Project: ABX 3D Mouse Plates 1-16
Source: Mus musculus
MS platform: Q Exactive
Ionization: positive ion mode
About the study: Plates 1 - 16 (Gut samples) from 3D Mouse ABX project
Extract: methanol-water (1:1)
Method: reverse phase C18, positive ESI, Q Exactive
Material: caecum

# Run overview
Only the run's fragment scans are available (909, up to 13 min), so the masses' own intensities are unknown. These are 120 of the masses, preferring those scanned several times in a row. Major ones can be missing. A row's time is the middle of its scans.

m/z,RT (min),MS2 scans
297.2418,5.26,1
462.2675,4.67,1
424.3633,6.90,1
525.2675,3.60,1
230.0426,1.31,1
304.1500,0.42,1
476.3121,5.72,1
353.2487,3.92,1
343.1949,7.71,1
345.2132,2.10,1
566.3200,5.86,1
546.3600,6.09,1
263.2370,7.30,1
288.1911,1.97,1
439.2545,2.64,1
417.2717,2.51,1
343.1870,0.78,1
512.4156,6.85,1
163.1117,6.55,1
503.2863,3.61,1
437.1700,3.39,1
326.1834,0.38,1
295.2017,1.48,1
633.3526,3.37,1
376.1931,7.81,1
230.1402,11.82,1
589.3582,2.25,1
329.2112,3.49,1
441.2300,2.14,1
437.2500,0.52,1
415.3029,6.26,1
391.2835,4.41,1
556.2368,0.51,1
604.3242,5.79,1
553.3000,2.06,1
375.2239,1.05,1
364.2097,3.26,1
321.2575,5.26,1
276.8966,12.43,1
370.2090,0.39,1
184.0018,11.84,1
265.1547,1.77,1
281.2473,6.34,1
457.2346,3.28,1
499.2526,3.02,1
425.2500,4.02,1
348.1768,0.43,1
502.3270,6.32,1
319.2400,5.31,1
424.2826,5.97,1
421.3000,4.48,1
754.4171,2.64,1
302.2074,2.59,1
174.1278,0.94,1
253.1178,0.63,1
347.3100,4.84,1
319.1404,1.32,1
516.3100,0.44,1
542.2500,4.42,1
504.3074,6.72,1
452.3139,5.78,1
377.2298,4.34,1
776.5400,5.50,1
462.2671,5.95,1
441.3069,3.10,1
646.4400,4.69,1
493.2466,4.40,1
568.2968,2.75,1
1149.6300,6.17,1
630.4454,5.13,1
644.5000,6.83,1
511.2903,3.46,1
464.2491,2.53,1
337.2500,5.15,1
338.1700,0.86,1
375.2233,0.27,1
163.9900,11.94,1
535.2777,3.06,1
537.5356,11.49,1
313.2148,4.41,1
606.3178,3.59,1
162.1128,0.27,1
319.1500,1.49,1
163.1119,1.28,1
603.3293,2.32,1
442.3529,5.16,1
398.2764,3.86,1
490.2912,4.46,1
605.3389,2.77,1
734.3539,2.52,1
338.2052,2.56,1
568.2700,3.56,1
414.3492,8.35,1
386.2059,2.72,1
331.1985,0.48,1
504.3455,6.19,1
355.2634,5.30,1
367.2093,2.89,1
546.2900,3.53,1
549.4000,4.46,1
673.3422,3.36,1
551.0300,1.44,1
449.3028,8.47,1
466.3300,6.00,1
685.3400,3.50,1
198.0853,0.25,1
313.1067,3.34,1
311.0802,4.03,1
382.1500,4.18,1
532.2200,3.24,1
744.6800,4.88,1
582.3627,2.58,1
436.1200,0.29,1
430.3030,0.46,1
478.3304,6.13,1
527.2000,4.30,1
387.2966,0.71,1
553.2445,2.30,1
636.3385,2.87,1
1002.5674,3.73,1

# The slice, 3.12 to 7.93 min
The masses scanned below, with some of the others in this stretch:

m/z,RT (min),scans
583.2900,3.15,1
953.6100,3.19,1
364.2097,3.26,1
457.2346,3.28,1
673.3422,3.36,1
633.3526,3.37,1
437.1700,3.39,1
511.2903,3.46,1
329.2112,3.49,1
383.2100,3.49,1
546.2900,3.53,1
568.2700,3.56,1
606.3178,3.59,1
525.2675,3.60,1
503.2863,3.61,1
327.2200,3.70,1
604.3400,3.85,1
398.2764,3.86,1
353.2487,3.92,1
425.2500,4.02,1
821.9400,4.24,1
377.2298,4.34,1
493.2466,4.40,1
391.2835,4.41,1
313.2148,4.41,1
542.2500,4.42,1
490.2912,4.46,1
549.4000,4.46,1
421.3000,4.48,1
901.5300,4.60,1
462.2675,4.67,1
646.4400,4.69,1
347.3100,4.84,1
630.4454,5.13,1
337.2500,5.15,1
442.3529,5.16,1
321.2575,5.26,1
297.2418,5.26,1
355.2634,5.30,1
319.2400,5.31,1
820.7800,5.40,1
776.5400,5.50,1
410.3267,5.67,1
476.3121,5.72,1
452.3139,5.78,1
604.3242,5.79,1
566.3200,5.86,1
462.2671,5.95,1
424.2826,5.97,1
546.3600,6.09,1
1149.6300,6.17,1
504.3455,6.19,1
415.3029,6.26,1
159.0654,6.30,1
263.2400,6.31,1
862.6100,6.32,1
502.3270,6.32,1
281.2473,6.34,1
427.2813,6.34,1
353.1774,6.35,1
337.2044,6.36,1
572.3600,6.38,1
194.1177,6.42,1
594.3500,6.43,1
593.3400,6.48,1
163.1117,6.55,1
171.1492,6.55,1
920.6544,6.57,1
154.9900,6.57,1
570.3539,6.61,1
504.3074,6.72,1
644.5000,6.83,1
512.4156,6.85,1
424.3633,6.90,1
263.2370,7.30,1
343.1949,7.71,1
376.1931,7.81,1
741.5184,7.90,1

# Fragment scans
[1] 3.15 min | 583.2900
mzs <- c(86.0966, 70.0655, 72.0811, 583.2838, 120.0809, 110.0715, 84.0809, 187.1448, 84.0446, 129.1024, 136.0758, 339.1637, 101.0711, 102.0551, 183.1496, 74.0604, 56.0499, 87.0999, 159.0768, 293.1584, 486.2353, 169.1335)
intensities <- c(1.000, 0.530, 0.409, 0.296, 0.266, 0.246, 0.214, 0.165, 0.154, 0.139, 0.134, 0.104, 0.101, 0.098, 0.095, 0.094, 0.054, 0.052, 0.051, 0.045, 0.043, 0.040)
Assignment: Low-mass fragments fit 120.0809 C8H10N+, 110.0715 C5H8N3+, 86.0966 C5H12N+, 72.0811 C4H10N+, 70.0655 C4H8N+.

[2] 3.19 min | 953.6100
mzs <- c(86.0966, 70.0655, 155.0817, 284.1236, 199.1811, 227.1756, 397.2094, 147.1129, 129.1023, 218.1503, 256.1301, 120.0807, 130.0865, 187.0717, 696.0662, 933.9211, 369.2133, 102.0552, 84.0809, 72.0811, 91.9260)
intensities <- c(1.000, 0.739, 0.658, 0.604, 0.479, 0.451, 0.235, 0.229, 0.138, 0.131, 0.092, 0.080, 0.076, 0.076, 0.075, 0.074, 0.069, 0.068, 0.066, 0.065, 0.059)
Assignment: C50H81N8O10+; most likely C25H40N4O5 as [2M+H]+. No structure assigned. Another ion of the same compound would help confirm this.

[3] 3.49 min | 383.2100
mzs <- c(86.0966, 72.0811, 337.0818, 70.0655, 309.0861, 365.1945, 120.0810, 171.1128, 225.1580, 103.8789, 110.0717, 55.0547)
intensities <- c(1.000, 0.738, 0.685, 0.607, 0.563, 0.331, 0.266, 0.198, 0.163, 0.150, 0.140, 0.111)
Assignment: Low-mass fragments fit 120.0810 C8H10N+, 110.0717 C5H8N3+, 86.0966 C5H12N+, 72.0811 C4H10N+, 70.0655 C4H8N+.

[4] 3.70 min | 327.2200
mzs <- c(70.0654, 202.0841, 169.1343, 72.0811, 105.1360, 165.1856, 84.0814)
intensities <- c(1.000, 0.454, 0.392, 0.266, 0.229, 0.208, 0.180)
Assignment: Low-mass fragments fit 169.1343 C9H17N2O+, 84.0814 C5H10N+, 72.0811 C4H10N+, 70.0654 C4H8N+.

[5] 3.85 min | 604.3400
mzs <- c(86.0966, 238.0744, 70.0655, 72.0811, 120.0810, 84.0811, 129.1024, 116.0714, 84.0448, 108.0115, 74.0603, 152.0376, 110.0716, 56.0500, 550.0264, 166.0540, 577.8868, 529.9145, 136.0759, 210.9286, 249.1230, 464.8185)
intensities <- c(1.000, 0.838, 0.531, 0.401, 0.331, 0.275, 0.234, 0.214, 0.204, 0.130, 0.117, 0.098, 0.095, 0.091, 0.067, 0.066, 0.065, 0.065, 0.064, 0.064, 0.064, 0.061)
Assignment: Low-mass fragments fit 120.0810 C8H10N+, 86.0966 C5H12N+, 84.0811 C5H10N+, 72.0811 C4H10N+, 70.0655 C4H8N+.

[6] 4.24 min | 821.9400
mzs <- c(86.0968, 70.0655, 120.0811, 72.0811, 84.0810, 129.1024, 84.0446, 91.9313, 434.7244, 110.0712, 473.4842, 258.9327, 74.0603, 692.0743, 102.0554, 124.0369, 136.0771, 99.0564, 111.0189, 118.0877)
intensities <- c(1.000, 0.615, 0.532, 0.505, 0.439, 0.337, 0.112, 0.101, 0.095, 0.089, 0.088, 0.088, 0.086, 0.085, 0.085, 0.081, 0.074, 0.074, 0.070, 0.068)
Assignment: Low-mass fragments fit 120.0811 C8H10N+, 86.0968 C5H12N+, 84.0810 C5H10N+, 72.0811 C4H10N+, 70.0655 C4H8N+.

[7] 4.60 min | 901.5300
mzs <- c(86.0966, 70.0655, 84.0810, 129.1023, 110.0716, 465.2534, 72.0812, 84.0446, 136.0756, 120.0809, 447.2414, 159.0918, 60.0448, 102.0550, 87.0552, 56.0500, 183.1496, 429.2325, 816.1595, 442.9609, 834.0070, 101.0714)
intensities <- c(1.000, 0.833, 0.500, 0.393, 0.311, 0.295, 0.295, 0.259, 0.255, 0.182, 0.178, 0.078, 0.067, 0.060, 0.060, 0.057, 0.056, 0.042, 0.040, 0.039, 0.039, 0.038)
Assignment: Low-mass fragments fit 129.1023 C6H13N2O+, 110.0716 C5H8N3+, 86.0966 C5H12N+, 84.0810 C5H10N+, 70.0655 C4H8N+.

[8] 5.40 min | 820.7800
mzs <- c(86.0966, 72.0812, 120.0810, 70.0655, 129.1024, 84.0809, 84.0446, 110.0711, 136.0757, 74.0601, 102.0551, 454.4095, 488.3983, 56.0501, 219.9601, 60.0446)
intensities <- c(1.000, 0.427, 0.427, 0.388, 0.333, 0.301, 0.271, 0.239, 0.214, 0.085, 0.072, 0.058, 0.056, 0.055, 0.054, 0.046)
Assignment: Low-mass fragments fit 129.1024 C6H13N2O+, 120.0810 C8H10N+, 86.0966 C5H12N+, 72.0812 C4H10N+, 70.0655 C4H8N+.

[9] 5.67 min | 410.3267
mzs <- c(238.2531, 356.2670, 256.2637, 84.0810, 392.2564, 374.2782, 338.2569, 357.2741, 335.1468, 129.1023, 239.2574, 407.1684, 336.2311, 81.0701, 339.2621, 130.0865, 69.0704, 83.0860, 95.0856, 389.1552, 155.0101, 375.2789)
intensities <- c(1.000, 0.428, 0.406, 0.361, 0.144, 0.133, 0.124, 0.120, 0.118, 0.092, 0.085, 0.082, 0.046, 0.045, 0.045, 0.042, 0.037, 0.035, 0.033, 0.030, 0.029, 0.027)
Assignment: Tentative composition C24H44NO4+. Another ion of the same compound would help confirm this.

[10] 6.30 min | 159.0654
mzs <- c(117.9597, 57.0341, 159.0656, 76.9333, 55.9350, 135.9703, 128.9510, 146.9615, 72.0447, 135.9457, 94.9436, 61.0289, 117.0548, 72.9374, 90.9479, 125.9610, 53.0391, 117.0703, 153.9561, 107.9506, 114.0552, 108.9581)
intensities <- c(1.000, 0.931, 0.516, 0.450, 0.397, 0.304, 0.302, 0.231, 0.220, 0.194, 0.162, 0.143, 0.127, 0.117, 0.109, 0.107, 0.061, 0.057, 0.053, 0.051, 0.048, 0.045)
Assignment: Fragments: 61.0289 C2H5O2+, 57.0341 C3H5O+. C7H11O4+; most likely C7H10O4 as [M+H]+. No structure assigned.

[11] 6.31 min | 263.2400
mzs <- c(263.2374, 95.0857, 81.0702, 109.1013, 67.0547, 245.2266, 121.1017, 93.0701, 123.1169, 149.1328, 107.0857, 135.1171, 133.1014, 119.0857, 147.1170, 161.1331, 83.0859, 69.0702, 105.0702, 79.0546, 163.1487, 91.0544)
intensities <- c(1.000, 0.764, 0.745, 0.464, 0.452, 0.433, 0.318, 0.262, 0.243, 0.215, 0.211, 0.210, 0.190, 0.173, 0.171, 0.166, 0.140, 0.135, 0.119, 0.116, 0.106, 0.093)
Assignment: Assigned ions: 109.1013 C8H13+, 95.0857 C7H11+, 81.0702 C6H9+, 67.0547 C5H7+. Tentative composition C18H31O+.

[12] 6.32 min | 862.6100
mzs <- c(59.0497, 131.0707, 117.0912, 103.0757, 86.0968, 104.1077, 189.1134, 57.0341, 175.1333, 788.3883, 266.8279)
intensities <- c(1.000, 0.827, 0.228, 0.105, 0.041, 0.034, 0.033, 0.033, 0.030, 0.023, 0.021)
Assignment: Low-mass fragments fit 131.0707 C6H11O3+, 117.0912 C6H13O2+, 103.0757 C5H11O2+, 59.0497 C3H7O+.

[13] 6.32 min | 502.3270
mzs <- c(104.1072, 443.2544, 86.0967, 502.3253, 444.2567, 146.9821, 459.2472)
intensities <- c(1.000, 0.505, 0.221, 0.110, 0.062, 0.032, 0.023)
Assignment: Fragment formulas: 443.2544 C21H41NaO6P+, 104.1072 C5H14NO+, 86.0967 C5H12N+. C24H50NNaO6P+; most likely C24H50NO6P as [M+Na]+. No structure assigned. Class: Glycerophospholipids.

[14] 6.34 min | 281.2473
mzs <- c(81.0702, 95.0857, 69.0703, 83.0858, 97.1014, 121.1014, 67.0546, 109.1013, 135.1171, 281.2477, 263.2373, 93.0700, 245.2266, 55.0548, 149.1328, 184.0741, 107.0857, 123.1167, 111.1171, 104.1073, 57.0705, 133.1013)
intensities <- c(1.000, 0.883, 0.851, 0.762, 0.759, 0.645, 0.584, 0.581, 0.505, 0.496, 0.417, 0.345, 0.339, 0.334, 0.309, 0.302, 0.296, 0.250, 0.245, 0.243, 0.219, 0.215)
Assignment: Precursor loses H2O to 263.2373, 2 H2O to 245.2266. Low-mass fragments fit 97.1014 C7H13+, 95.0857 C7H11+, 83.0858 C6H11+, 81.0702 C6H9+, 69.0703 C5H9+.

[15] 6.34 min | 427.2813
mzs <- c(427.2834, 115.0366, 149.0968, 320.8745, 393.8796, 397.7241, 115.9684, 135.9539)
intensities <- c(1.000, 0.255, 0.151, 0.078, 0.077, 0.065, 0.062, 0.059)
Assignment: Tentative composition C25H40NaO4+. Another ion of the same compound would help confirm this.

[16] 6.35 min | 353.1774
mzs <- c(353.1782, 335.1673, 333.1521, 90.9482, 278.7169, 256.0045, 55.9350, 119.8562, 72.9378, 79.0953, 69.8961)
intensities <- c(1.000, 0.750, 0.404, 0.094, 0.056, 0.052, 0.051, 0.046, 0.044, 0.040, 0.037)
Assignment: Tentative formulas, best first: C19H29O4S+ 0.66. Top candidate: [M+H]+ of C19H28O4S. Precursor loses H2O to 335.1673.

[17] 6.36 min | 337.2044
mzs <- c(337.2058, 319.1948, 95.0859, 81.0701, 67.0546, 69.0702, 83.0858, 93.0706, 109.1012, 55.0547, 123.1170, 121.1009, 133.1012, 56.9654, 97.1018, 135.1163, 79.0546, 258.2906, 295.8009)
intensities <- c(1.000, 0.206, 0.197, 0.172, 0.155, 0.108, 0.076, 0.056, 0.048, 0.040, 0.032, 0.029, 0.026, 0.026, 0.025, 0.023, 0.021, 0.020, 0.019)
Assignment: Tentative formulas, best first: C19H30ClN2O+ 0.60; C16H33O5S+ 0.27; C18H30N2O2P+ 0.11. Top candidate: [M+H]+ of C19H29ClN2O. Assuming C19H30ClN2O+: peaks explained: 319.1948 C19H28ClN2+, 95.0859 C7H11+. Precursor loses H2O to 319.1948.

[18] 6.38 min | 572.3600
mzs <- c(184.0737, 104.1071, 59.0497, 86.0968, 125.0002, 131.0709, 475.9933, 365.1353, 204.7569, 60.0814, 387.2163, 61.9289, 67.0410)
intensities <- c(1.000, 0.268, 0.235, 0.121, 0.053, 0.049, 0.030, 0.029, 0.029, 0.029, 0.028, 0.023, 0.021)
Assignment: Tentative composition C30H53NO7P+. The selected precursor is its M+2 isotope peak.

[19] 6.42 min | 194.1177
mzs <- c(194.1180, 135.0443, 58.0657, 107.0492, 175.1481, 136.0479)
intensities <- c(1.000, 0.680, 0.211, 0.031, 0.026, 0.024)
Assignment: Fragments: 135.0443 C8H7O2+, 107.0492 C7H7O+, 58.0657 C3H8N+. Tentatively (4-carboxyphenyl)methyl-trimethylazanium, C[N+](C)(C)Cc1ccc(C(=O)O)cc1 (C11H16NO2, [M]+).
Structure candidates for C11H16NO2 [M]+, most likely first:
  (4-carboxyphenyl)methyl-trimethylazanium, C[N+](C)(C)Cc1ccc(C(=O)O)cc1 0.57
  (3-carboxyphenyl)methyl-trimethylazanium, C[N+](C)(C)Cc1cccc(C(=O)O)c1 0.06
  none of these 0.37

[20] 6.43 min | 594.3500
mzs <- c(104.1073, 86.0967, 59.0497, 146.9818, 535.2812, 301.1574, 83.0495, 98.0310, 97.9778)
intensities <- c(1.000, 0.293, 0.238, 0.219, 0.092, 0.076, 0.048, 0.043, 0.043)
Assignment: Peaks explained: 535.2812 C27H45NaO7P+, 146.9818 C2H5NaO4P+, 104.1073 C5H14NO+, 86.0967 C5H12N+, 83.0495 C5H7O+, 59.0497 C3H7O+. A weak lead: LPC 22:4, C30H54NO7P, [M+Na]+.

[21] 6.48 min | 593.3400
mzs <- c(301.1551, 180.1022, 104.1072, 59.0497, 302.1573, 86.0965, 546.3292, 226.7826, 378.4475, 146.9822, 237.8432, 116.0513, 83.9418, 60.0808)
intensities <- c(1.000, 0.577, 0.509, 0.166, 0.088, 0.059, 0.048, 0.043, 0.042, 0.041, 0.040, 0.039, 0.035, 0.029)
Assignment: Low-mass fragments fit 104.1072 C5H14NO+, 86.0965 C5H12N+, 59.0497 C3H7O+.

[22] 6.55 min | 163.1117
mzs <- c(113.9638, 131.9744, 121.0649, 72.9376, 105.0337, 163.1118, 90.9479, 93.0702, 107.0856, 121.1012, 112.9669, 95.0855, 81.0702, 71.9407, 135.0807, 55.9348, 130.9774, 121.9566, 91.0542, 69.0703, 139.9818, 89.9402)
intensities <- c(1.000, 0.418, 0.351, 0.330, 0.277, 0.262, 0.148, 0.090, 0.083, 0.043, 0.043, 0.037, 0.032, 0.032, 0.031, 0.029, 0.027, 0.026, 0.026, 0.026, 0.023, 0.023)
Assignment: Fragments: 121.0649 C8H9O+, 105.0337 C7H5O+, 93.0702 C7H9+. Tentative composition C11H15O+. Some main peaks are unassigned, so the spectrum may be mixed.

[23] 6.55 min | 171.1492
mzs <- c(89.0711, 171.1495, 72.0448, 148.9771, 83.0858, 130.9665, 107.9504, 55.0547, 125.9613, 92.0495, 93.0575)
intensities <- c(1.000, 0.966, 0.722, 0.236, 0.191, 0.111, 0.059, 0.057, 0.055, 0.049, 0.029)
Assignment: Peaks explained: 89.0711 C3H9N2O+, 83.0858 C6H11+, 72.0448 C3H6NO+, 55.0547 C4H7+. Tentatively 3-Cyclohexyl-1,1-dimethylurea, CN(C)C(=O)NC1CCCCC1 (C9H18N2O, [M+H]+).
Structure candidates for C9H18N2O [M+H]+, most likely first:
  3-Cyclohexyl-1,1-dimethylurea, CN(C)C(=O)NC1CCCCC1 0.58
  none of these 0.42

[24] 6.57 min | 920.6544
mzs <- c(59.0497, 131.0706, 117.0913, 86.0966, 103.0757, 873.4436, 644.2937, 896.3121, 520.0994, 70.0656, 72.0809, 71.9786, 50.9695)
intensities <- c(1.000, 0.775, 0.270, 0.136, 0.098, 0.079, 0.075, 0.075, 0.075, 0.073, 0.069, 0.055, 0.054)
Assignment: Low-mass fragments fit 131.0706 C6H11O3+, 117.0913 C6H13O2+, 103.0757 C5H11O2+, 86.0966 C5H12N+, 59.0497 C3H7O+.

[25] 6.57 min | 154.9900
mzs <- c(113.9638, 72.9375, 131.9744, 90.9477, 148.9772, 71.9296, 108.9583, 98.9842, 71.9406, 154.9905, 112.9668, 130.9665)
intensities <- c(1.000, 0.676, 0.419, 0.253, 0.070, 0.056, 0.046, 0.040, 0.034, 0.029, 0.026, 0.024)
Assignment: Reads as inorganic or metal-containing ion.

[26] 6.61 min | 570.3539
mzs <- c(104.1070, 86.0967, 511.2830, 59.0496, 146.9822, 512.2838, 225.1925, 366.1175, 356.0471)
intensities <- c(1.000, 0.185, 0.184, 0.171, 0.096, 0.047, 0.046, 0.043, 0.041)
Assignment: Fragments: 104.1070 C5H14NO+, 86.0967 C5H12N+. A weak lead: LPC 20:2, C28H54NO7P, [M+Na]+.

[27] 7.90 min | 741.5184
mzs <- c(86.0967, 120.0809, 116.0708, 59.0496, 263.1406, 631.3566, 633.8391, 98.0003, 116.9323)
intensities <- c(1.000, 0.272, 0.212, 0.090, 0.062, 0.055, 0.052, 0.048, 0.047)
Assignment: C42H69N4O7+; most likely C42H68N4O7 as [M+H]+. No structure assigned. This scan alone may not settle the call.

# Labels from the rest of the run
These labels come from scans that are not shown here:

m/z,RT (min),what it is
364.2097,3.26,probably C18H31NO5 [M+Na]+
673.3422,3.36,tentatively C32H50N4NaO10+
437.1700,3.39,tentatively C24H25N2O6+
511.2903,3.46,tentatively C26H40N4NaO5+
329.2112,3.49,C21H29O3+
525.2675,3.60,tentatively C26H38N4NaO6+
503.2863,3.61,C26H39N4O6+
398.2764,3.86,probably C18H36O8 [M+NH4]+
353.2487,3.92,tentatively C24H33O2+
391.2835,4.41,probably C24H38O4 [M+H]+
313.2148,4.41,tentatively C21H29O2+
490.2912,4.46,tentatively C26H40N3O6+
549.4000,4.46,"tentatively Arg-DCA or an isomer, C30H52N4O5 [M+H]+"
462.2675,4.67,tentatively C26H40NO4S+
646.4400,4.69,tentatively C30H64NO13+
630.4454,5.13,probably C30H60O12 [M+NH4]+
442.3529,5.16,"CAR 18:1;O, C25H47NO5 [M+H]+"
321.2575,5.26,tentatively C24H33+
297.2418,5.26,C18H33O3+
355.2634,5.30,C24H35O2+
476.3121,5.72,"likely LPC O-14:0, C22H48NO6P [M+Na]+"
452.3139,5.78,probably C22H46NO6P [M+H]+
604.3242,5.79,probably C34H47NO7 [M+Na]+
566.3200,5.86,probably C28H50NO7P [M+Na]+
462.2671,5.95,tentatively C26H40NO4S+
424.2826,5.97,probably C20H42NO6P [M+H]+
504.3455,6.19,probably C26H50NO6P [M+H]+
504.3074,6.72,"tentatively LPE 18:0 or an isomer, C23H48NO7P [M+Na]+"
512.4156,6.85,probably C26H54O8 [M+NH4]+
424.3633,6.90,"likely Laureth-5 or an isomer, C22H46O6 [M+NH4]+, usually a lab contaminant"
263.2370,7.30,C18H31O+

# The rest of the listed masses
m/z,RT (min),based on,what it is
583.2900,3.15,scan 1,unknown
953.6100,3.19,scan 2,probably C25H40N4O5 [2M+H]+
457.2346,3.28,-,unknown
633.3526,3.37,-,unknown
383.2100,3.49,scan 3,unknown
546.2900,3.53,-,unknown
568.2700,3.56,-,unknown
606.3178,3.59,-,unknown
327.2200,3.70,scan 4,unknown
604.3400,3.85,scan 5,unknown
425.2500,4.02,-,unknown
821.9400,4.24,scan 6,unknown
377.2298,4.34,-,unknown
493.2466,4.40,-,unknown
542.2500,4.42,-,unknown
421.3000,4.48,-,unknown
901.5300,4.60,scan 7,unknown
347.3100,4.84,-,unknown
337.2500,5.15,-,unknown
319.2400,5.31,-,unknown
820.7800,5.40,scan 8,unknown
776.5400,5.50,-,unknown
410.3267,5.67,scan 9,tentatively C24H44NO4+
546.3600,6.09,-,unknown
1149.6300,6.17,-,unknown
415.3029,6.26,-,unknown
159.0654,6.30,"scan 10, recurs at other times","probably C7H10O4 [M+H]+ (perhaps background, or a peak's tail)"
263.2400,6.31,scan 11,tentatively C18H31O+
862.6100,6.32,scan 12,unknown
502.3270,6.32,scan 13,probably C24H50NO6P [M+Na]+
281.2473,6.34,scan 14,unknown
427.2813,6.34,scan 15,tentatively C25H40NaO4+
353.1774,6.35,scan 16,unknown
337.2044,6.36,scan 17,unknown
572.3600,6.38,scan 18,perhaps an isotope peak of C30H53NO7P+
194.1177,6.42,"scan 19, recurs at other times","tentatively (4-carboxyphenyl)methyl-trimethylazanium, C11H16NO2 [M]+, usually a lab contaminant (perhaps background, or a peak's tail)"
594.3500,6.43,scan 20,"tentatively LPC 22:4, C30H54NO7P [M+Na]+"
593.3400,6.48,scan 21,unknown
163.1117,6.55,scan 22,tentatively C11H15O+ (the spectrum may be mixed)
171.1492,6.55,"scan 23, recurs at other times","tentatively 3-Cyclohexyl-1,1-dimethylurea, C9H18N2O [M+H]+ (perhaps background, or a peak's tail)"
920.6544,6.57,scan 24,unknown
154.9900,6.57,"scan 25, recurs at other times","probably an inorganic or metal-containing ion (perhaps background, or a peak's tail)"
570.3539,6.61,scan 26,"tentatively LPC 20:2, C28H54NO7P [M+Na]+"
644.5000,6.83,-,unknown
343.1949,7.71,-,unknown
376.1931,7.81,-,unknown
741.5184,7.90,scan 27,probably C42H68N4O7 [M+H]+